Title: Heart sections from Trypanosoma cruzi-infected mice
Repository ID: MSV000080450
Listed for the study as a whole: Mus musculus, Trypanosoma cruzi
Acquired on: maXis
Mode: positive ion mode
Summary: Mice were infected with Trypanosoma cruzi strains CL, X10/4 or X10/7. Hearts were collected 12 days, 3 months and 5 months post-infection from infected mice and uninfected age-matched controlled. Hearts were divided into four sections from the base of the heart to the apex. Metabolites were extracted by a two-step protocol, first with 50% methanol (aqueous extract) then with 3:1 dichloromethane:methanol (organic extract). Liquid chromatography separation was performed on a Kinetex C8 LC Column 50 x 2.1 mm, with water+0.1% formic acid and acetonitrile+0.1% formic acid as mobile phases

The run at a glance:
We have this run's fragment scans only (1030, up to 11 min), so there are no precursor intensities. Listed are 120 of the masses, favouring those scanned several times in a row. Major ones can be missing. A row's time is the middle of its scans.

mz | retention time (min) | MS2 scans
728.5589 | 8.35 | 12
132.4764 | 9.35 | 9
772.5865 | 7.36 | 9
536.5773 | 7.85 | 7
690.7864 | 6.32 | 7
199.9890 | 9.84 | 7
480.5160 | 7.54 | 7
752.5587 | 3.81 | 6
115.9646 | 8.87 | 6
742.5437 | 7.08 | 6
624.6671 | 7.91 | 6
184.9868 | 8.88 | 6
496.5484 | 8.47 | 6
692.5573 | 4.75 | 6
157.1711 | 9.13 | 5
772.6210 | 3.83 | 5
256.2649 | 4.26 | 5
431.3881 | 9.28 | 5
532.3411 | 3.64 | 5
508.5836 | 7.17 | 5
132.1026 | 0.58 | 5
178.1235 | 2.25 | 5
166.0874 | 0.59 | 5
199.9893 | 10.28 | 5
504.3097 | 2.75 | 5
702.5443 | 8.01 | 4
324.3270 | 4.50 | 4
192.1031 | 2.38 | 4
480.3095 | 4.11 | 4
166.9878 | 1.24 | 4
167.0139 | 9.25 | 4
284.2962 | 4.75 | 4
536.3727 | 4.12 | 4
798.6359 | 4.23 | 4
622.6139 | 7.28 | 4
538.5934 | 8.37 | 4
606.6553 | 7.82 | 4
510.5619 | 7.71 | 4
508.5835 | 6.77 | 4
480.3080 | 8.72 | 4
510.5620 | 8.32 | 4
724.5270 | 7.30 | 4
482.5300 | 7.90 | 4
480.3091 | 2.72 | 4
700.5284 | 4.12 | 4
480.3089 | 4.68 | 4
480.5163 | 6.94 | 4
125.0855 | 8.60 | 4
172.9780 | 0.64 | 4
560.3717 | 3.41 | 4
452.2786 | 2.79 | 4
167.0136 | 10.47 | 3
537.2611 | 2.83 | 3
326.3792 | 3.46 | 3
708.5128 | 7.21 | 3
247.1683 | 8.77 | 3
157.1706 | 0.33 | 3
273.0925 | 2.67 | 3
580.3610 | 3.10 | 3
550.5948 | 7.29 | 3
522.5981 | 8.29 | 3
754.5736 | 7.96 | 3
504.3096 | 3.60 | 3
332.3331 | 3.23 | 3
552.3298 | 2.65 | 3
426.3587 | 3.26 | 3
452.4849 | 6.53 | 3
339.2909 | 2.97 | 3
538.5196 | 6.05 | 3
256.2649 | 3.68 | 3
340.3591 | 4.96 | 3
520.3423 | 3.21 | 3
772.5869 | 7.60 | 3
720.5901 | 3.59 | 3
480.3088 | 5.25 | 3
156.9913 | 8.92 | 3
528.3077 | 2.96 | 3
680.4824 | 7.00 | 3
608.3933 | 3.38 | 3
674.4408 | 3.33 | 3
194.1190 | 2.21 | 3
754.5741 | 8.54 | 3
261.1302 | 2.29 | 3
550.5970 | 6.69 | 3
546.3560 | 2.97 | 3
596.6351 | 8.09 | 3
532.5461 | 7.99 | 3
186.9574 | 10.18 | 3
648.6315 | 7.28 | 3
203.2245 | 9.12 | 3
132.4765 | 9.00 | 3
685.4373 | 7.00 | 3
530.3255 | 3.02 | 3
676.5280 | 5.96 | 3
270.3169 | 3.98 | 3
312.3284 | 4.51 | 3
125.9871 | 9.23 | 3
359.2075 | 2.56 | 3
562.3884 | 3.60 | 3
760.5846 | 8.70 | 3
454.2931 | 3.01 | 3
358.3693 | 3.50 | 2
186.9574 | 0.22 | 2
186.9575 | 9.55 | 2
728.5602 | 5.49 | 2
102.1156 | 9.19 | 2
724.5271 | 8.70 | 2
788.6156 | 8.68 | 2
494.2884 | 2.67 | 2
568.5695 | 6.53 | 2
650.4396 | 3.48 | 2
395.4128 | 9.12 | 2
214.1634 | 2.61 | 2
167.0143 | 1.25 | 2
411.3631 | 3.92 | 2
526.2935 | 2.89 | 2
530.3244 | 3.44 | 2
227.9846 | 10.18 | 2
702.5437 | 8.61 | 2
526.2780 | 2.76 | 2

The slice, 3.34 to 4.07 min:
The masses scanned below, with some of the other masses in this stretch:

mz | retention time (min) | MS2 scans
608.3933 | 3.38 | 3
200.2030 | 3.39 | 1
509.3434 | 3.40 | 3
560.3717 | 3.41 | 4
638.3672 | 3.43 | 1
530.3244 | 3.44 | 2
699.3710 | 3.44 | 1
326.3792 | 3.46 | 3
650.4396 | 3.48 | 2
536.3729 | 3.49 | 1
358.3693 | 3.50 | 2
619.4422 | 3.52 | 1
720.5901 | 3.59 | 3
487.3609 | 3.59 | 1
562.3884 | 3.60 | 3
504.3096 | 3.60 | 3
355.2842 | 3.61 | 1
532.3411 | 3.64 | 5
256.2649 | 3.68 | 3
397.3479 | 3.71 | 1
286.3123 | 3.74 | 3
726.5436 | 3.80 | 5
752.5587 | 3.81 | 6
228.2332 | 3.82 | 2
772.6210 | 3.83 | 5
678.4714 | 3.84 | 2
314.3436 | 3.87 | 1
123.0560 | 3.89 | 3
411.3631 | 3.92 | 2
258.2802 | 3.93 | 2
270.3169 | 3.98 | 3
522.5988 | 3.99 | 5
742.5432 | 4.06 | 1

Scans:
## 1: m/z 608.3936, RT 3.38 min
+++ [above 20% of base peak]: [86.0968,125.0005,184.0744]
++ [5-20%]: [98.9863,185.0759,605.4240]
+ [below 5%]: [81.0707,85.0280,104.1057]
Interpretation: Tentatively the lipid PC 22:1;O (C30H58NO9P, [M+H]+). Estimated probability 0.64.
Peaks:
- 85.0280 = C4H5O2+
- 86.0968 = C5H12N+

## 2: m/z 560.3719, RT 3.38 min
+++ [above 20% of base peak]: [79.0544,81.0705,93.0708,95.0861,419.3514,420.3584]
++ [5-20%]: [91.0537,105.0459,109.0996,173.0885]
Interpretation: Level 3: LPE 24:3 | C29H54NO7P | [M+H]+. Double-bond position and branching are not determined.
Peaks:
- 79.0544 = C6H7+
- 81.0705 = C6H9+
- 91.0537 = C7H7+
- 93.0708 = C7H9+
- 95.0861 = C7H11+
- 419.3514 = C27H47O3+
- 420.3584 = C23H51NO3P+

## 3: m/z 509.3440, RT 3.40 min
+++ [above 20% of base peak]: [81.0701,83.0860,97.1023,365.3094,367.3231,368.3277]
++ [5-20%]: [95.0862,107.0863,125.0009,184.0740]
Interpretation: Fragments with one fitting formula: 107.0863 C8H11+, 97.1023 C7H13+, 95.0862 C7H11+, 83.0860 C6H11+, 81.0701 C6H9+.

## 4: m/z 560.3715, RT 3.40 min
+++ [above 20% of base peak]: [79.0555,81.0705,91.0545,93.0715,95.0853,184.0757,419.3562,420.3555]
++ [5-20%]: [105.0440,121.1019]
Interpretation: The ion is C29H55NO7P+. Estimated probability 0.99. Likely class: Glycerophospholipids.
Peaks:
- 79.0555 = C6H7+
- 81.0705 = C6H9+
- 91.0545 = C7H7+
- 93.0715 = C7H9+
- 95.0853 = C7H11+
- 121.1019 = C9H13+
- 419.3562 = C27H47O3+

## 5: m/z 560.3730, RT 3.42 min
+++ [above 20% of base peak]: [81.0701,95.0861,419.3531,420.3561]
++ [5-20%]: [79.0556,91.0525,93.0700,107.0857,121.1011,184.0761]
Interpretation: The ion is C29H55NO7P+. Estimated probability 0.99.
Peaks:
- 79.0556 = C6H7+
- 81.0701 = C6H9+
- 93.0700 = C7H9+
- 95.0861 = C7H11+
- 107.0857 = C8H11+
- 121.1011 = C9H13+
- 419.3531 = C27H47O3+

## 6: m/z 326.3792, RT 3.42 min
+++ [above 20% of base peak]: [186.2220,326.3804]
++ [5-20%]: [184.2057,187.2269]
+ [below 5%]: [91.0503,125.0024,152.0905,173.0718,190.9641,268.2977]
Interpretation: Tentatively Didecyl-dimethylammonium, CCCCCCCCCC[N+](C)(C)CCCCCCCCCC or a related isomer (C22H48N, [M]+). Estimated probability 0.60. Likely class: Organonitrogen compounds.
Possible structures for C22H48N [M]+ (probability):
- 0.39 Didecyl-dimethylammonium, CCCCCCCCCC[N+](C)(C)CCCCCCCCCC
- 0.61 not listed
Peaks:
- 184.2057 = C12H26N+
- 186.2220 = C12H28N+
- 326.3804 = C22H48N+ (precursor)

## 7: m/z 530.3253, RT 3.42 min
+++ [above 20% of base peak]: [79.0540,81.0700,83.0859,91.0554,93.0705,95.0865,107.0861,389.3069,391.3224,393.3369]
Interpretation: lysophosphatidylethanolamine; LPE 22:4; C27H48NO7P; [M+H]+.
Peaks:
- 79.0540 = C6H7+
- 81.0700 = C6H9+
- 83.0859 = C6H11+
- 91.0554 = C7H7+
- 93.0705 = C7H9+
- 95.0865 = C7H11+
- 107.0861 = C8H11+
- 389.3069 = C25H41O3+
- 391.3224 = C25H43O3+
- 393.3369 = C25H45O3+

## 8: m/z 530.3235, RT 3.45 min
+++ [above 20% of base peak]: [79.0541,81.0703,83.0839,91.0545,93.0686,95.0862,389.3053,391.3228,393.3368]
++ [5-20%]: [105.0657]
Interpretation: The ion is C27H49NO7P+. Estimated probability 0.98.
Peaks:
- 79.0541 = C6H7+
- 81.0703 = C6H9+
- 91.0545 = C7H7+
- 95.0862 = C7H11+
- 389.3053 = C25H41O3+
- 391.3228 = C25H43O3+
- 393.3368 = C25H45O3+

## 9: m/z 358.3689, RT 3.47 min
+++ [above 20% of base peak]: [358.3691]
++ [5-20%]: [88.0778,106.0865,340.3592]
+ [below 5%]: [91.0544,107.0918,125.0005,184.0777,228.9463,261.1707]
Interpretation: Tentative composition C22H48NO2+.

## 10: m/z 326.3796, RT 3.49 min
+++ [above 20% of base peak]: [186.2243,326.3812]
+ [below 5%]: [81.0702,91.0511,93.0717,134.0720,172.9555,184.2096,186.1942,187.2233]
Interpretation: Tentative composition C22H48N+.

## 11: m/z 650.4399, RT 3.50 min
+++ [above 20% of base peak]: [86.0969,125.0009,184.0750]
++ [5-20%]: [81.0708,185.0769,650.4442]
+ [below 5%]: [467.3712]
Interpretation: Tentatively the lipid PC 25:1;O (C33H65NO9P, [M]+). Estimated probability 0.69.
Peaks:
- 81.0708 = C6H9+
- 86.0969 = C5H12N+
- 467.3712 = C28H51O5+
- 650.4442 = C33H65NO9P+ (precursor)

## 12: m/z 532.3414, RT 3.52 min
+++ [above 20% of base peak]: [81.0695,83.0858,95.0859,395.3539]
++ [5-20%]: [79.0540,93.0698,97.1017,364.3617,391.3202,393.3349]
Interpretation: Neutral losses: C2H8NO4P to 391.3202. Formula candidates: C27H51NO7P+ 0.59. If right, neutral C27H50NO7P, [M+H]+. Under C27H51NO7P+: fragments: 395.3539 C25H47O3+, 393.3349 C25H45O3+, 391.3202 C25H43O3+, 364.3617 C24H46NO+, 97.1017 C7H13+, 95.0859 C7H11+, 93.0698 C7H9+, 83.0858 C6H11+, 81.0695 C6H9+, 79.0540 C6H7+.

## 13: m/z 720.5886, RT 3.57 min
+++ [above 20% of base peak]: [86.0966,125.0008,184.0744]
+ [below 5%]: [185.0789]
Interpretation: [M+H]+ of PC O-32:0, C40H82NO7P (rule-based lipid annotation).
Peaks:
- 86.0966 = C5H12N+

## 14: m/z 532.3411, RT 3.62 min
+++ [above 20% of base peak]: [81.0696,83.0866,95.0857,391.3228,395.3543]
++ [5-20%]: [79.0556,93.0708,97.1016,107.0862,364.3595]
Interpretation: Neutral losses: C2H8NO4P to 391.3228. Fragments with one fitting formula: 107.0862 C8H11+, 97.1016 C7H13+, 95.0857 C7H11+, 93.0708 C7H9+, 83.0866 C6H11+, 79.0556 C6H7+. Formula candidates: C27H51NO7P+ 0.48.

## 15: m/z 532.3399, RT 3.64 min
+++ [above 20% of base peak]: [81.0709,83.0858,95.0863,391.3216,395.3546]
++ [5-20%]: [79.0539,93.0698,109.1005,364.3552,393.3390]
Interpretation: Neutral losses: C2H8NO4P to 391.3216. Formula candidates: C27H51NO7P+ 0.57; C29H46N3O6+ 0.11. If right, neutral C27H50NO7P, [M+H]+. Under C27H51NO7P+: assigned ions: 395.3546 C25H47O3+, 393.3390 C25H45O3+, 391.3216 C25H43O3+, 364.3552 C24H46NO+, 109.1005 C8H13+, 95.0863 C7H11+, 93.0698 C7H9+, 83.0858 C6H11+, 81.0709 C6H9+, 79.0539 C6H7+.

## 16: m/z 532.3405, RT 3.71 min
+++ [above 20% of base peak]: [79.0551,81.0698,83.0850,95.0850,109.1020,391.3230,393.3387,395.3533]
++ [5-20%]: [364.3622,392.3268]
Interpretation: Level 4: C27H51NO7P+.
Peaks:
- 79.0551 = C6H7+
- 81.0698 = C6H9+
- 83.0850 = C6H11+
- 95.0850 = C7H11+
- 109.1020 = C8H13+
- 391.3230 = C25H43O3+
- 393.3387 = C25H45O3+
- 395.3533 = C25H47O3+

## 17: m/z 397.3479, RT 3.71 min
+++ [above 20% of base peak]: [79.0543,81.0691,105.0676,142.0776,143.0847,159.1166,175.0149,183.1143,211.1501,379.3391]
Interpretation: Tentative composition C28H45O+. A better scan would help confirm this. Estimated probability 0.80.
Possible structures for C28H44O [M+H]+ (probability):
- 0.15 Cc1c2c(cc3c1CCC1(C)C3CCC1C(C)CCC(C)C(C)C)CC(O)CC2
- 0.08 Ergosterol, CC(C)C(C)C=CC(C)C1CCC2C3=CC=C4CC(O)CCC4(C)C3CCC21C
- 0.07 CC(C)C(C)CCC(C)C1CCC2C3=CC=C4CC(O)CCC4(C)C3=CCC21C
- 0.70 not listed
Peaks:
- 79.0543 = C6H7+
- 81.0691 = C6H9+
- 143.0847 = C11H11+
- 159.1166 = C12H15+
- 211.1501 = C16H19+
- 379.3391 = C28H43+ (H2O lost)

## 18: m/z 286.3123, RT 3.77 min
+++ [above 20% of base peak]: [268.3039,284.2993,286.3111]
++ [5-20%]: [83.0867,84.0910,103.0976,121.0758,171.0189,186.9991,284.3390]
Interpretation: Tentative composition C18H40NO+.

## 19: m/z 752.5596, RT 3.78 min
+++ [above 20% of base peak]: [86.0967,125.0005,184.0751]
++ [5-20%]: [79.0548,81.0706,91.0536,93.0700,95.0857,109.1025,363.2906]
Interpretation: Tentative composition C41H80NNaO7P+. Another ion of the same compound would help confirm this. Estimated probability 0.67.
Peaks:
- 79.0548 = C6H7+
- 81.0706 = C6H9+
- 86.0967 = C5H12N+
- 93.0700 = C7H9+
- 95.0857 = C7H11+
- 109.1025 = C8H13+

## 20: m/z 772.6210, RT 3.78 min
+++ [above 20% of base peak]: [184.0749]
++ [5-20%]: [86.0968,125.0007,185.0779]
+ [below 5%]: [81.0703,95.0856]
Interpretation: ether phosphatidylcholine; PC O-36:2; C44H86NO7P; [M+H]+. Only the total of carbons and double bonds is known.
Peaks:
- 86.0968 = C5H12N+

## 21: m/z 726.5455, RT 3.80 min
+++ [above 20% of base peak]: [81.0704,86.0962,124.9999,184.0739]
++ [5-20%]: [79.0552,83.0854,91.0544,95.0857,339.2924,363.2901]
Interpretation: Tentative composition C41H77NO7P+. Another ion of the same compound would help confirm this. Estimated probability 0.78.
Peaks:
- 79.0552 = C6H7+
- 81.0704 = C6H9+
- 83.0854 = C6H11+
- 86.0962 = C5H12N+
- 91.0544 = C7H7+
- 95.0857 = C7H11+
- 339.2924 = C21H39O3+
- 363.2901 = C23H39O3+

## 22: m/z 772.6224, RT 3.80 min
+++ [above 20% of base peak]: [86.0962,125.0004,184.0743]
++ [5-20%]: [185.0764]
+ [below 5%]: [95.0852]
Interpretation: ether phosphatidylcholine; PC O-36:2; C44H86NO7P; [M+H]+.
Peaks:
- 86.0962 = C5H12N+

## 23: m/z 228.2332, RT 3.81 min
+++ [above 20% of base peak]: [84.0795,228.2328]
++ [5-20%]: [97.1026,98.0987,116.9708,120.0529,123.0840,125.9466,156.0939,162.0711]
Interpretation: Tentative composition C14H30NO+.

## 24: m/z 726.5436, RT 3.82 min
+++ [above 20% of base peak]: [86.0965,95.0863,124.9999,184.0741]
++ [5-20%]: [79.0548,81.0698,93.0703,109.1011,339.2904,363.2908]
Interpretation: Tentative composition C41H77NO7P+. Estimated probability 0.75.
Peaks:
- 79.0548 = C6H7+
- 81.0698 = C6H9+
- 86.0965 = C5H12N+
- 93.0703 = C7H9+
- 95.0863 = C7H11+
- 109.1011 = C8H13+
- 339.2904 = C21H39O3+
- 363.2908 = C23H39O3+

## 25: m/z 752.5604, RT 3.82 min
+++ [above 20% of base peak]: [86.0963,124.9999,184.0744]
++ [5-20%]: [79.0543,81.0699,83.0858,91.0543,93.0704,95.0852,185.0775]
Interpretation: Tentative composition C41H80NNaO7P+. Another ion of the same compound would help confirm this. Estimated probability 0.67.
Peaks:
- 79.0543 = C6H7+
- 81.0699 = C6H9+
- 83.0858 = C6H11+
- 86.0963 = C5H12N+
- 91.0543 = C7H7+
- 93.0704 = C7H9+
- 95.0852 = C7H11+

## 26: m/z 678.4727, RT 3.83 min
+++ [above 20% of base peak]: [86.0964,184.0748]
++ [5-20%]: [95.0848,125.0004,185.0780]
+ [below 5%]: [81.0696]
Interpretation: The ion is C35H69NO9P+. Estimated probability 0.98. Likely class: Glycerophospholipids.
Peaks:
- 86.0964 = C5H12N+
- 95.0848 = C7H11+

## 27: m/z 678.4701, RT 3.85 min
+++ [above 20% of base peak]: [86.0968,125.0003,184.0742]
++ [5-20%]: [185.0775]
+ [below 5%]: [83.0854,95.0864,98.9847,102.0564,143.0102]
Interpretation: The ion is C35H69NO9P+. Estimated probability 0.98.
Peaks:
- 86.0968 = C5H12N+
- 95.0864 = C7H11+

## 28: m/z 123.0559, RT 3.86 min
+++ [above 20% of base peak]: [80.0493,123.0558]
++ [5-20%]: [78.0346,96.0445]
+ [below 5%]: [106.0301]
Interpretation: Nicotinamide, NC(=O)c1cccnc1; C6H6N2O, [M+H]+. No standard was run. Estimated probability 0.90.
Possible structures for C6H6N2O [M+H]+ (probability):
- 0.90 Nicotinamide, NC(=O)c1cccnc1
- 0.10 not listed
Peaks:
- 78.0346 = C5H4N+ (CH3NO lost)
- 80.0493 = C5H6N+ (HNCO lost)
- 96.0445 = C5H6NO+ (HCN lost)
- 106.0301 = C6H4NO+ (NH3 lost)
- 123.0558 = C6H7N2O+ (precursor)

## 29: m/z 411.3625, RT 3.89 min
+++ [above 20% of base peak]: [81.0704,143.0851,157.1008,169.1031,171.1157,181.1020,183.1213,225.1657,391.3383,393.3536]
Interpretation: Tentative composition C29H47O+.

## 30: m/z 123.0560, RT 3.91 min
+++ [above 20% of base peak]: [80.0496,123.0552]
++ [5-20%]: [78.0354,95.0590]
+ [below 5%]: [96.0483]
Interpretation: Likely formula C6H6N2O ([M+H]+, ion C6H7N2O+). Estimated probability 0.97.
Possible structures for C6H6N2O [M+H]+ (probability):
- 0.13 Nicotinamide, NC(=O)c1cccnc1
- 0.09 Isonicotinamide, NC(=O)c1ccncc1
- 0.04 2,5-dihydropyrrolo[1,2-c]imidazol-3-one, O=c1[nH]cc2n1CC=C2
- 0.74 not listed
Peaks:
- 78.0354 = C5H4N+ (CH3NO lost)
- 80.0496 = C5H6N+ (HNCO lost)
- 123.0552 = C6H7N2O+ (precursor)

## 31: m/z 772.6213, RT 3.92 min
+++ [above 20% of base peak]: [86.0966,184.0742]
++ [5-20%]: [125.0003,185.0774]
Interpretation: Level 3: PC O-36:2 | C44H86NO7P | [M+H]+. Sum composition; the individual chains are not resolved.
Peaks:
- 86.0966 = C5H12N+

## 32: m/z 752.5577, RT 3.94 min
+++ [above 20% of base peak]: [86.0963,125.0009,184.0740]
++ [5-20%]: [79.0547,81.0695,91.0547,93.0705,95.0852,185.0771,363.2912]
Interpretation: Level 4: C43H79NO7P+.
Peaks:
- 79.0547 = C6H7+
- 81.0695 = C6H9+
- 86.0963 = C5H12N+
- 91.0547 = C7H7+
- 93.0705 = C7H9+
- 95.0852 = C7H11+
- 363.2912 = C23H39O3+

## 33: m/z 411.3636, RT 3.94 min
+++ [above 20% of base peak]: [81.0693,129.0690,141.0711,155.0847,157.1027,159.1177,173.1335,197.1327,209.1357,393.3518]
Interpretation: Tentative composition C29H47O+. Estimated probability 0.59.
Peaks:
- 81.0693 = C6H9+
- 129.0690 = C10H9+
- 141.0711 = C11H9+
- 155.0847 = C12H11+
- 157.1027 = C12H13+
- 159.1177 = C12H15+
- 173.1335 = C13H17+
- 197.1327 = C15H17+
- 393.3518 = C29H45+ (H2O lost)

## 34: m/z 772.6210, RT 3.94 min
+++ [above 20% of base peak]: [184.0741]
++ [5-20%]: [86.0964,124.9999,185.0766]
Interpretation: [M+H]+ of PC O-36:2, C44H86NO7P (rule-based lipid annotation).
Peaks:
- 86.0964 = C5H12N+

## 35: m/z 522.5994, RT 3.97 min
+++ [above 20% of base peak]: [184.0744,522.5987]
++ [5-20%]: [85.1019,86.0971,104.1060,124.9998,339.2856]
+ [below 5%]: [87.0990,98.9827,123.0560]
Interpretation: Fragments with one fitting formula: 104.1060 C5H14NO+, 86.0971 C5H12N+, 85.1019 C6H13+.

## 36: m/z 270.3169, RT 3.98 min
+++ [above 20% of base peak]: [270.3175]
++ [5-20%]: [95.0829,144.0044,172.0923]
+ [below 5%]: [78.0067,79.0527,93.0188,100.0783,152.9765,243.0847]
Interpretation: The ion is C18H40N+. A better scan would help confirm this.

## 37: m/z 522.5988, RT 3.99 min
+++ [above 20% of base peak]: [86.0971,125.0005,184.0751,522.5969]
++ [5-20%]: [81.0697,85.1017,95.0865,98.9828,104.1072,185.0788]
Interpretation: Fragments with one fitting formula: 104.1072 C5H14NO+, 95.0865 C7H11+, 86.0971 C5H12N+, 85.1017 C6H13+.

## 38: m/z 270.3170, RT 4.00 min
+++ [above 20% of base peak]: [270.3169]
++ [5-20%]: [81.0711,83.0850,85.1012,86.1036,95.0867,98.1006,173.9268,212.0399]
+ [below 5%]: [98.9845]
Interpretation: Tentative composition C18H40N+.

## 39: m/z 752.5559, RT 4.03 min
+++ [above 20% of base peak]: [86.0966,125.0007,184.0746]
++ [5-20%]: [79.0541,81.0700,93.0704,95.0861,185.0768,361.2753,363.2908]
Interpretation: Tentative composition C43H79NO7P+. A better scan would help confirm this. Estimated probability 0.79.
Peaks:
- 79.0541 = C6H7+
- 81.0700 = C6H9+
- 86.0966 = C5H12N+
- 93.0704 = C7H9+
- 95.0861 = C7H11+
- 361.2753 = C23H37O3+
- 363.2908 = C23H39O3+

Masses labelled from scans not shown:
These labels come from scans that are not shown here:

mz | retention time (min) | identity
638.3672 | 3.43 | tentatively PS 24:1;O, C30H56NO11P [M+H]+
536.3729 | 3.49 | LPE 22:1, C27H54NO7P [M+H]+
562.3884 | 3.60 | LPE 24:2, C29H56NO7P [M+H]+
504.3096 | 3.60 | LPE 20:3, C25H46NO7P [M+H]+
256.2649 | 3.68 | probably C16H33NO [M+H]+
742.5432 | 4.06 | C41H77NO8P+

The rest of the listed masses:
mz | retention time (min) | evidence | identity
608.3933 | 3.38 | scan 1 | tentatively PC 22:1;O, C30H58NO9P [M+H]+
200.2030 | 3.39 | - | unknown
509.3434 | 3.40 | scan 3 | unknown
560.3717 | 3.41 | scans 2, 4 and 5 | LPE 24:3, C29H54NO7P [M+H]+
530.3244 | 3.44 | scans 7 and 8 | LPE 22:4, C27H48NO7P [M+H]+
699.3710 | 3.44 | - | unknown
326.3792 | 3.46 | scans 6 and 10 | tentatively Didecyl-dimethylammonium or an isomer, C22H48N [M]+, usually a lab contaminant
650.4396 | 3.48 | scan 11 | tentatively PC 25:1;O, C33H65NO9P [M]+
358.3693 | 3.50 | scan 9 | tentatively C22H48NO2+
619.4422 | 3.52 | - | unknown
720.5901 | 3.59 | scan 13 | PC O-32:0, C40H82NO7P [M+H]+
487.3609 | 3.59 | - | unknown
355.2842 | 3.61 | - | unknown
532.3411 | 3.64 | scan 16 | C27H51NO7P+
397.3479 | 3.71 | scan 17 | tentatively C28H45O+
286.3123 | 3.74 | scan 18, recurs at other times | tentatively C18H40NO+ (perhaps background, or a peak's tail)
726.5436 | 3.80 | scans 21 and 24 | tentatively C41H77NO7P+
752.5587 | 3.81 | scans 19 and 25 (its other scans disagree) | tentatively C41H80NNaO7P+
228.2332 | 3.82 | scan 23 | tentatively C14H30NO+
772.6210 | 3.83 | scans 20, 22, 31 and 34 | PC O-36:2, C44H86NO7P [M+H]+
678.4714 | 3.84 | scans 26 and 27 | C35H69NO9P+
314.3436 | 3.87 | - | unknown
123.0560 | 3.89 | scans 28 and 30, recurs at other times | Nicotinamide, C6H6N2O [M+H]+ (perhaps background, or a peak's tail)
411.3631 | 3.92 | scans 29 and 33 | tentatively C29H47O+
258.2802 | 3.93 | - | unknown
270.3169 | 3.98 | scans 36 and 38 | probably C18H40N+
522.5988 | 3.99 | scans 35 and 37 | unknown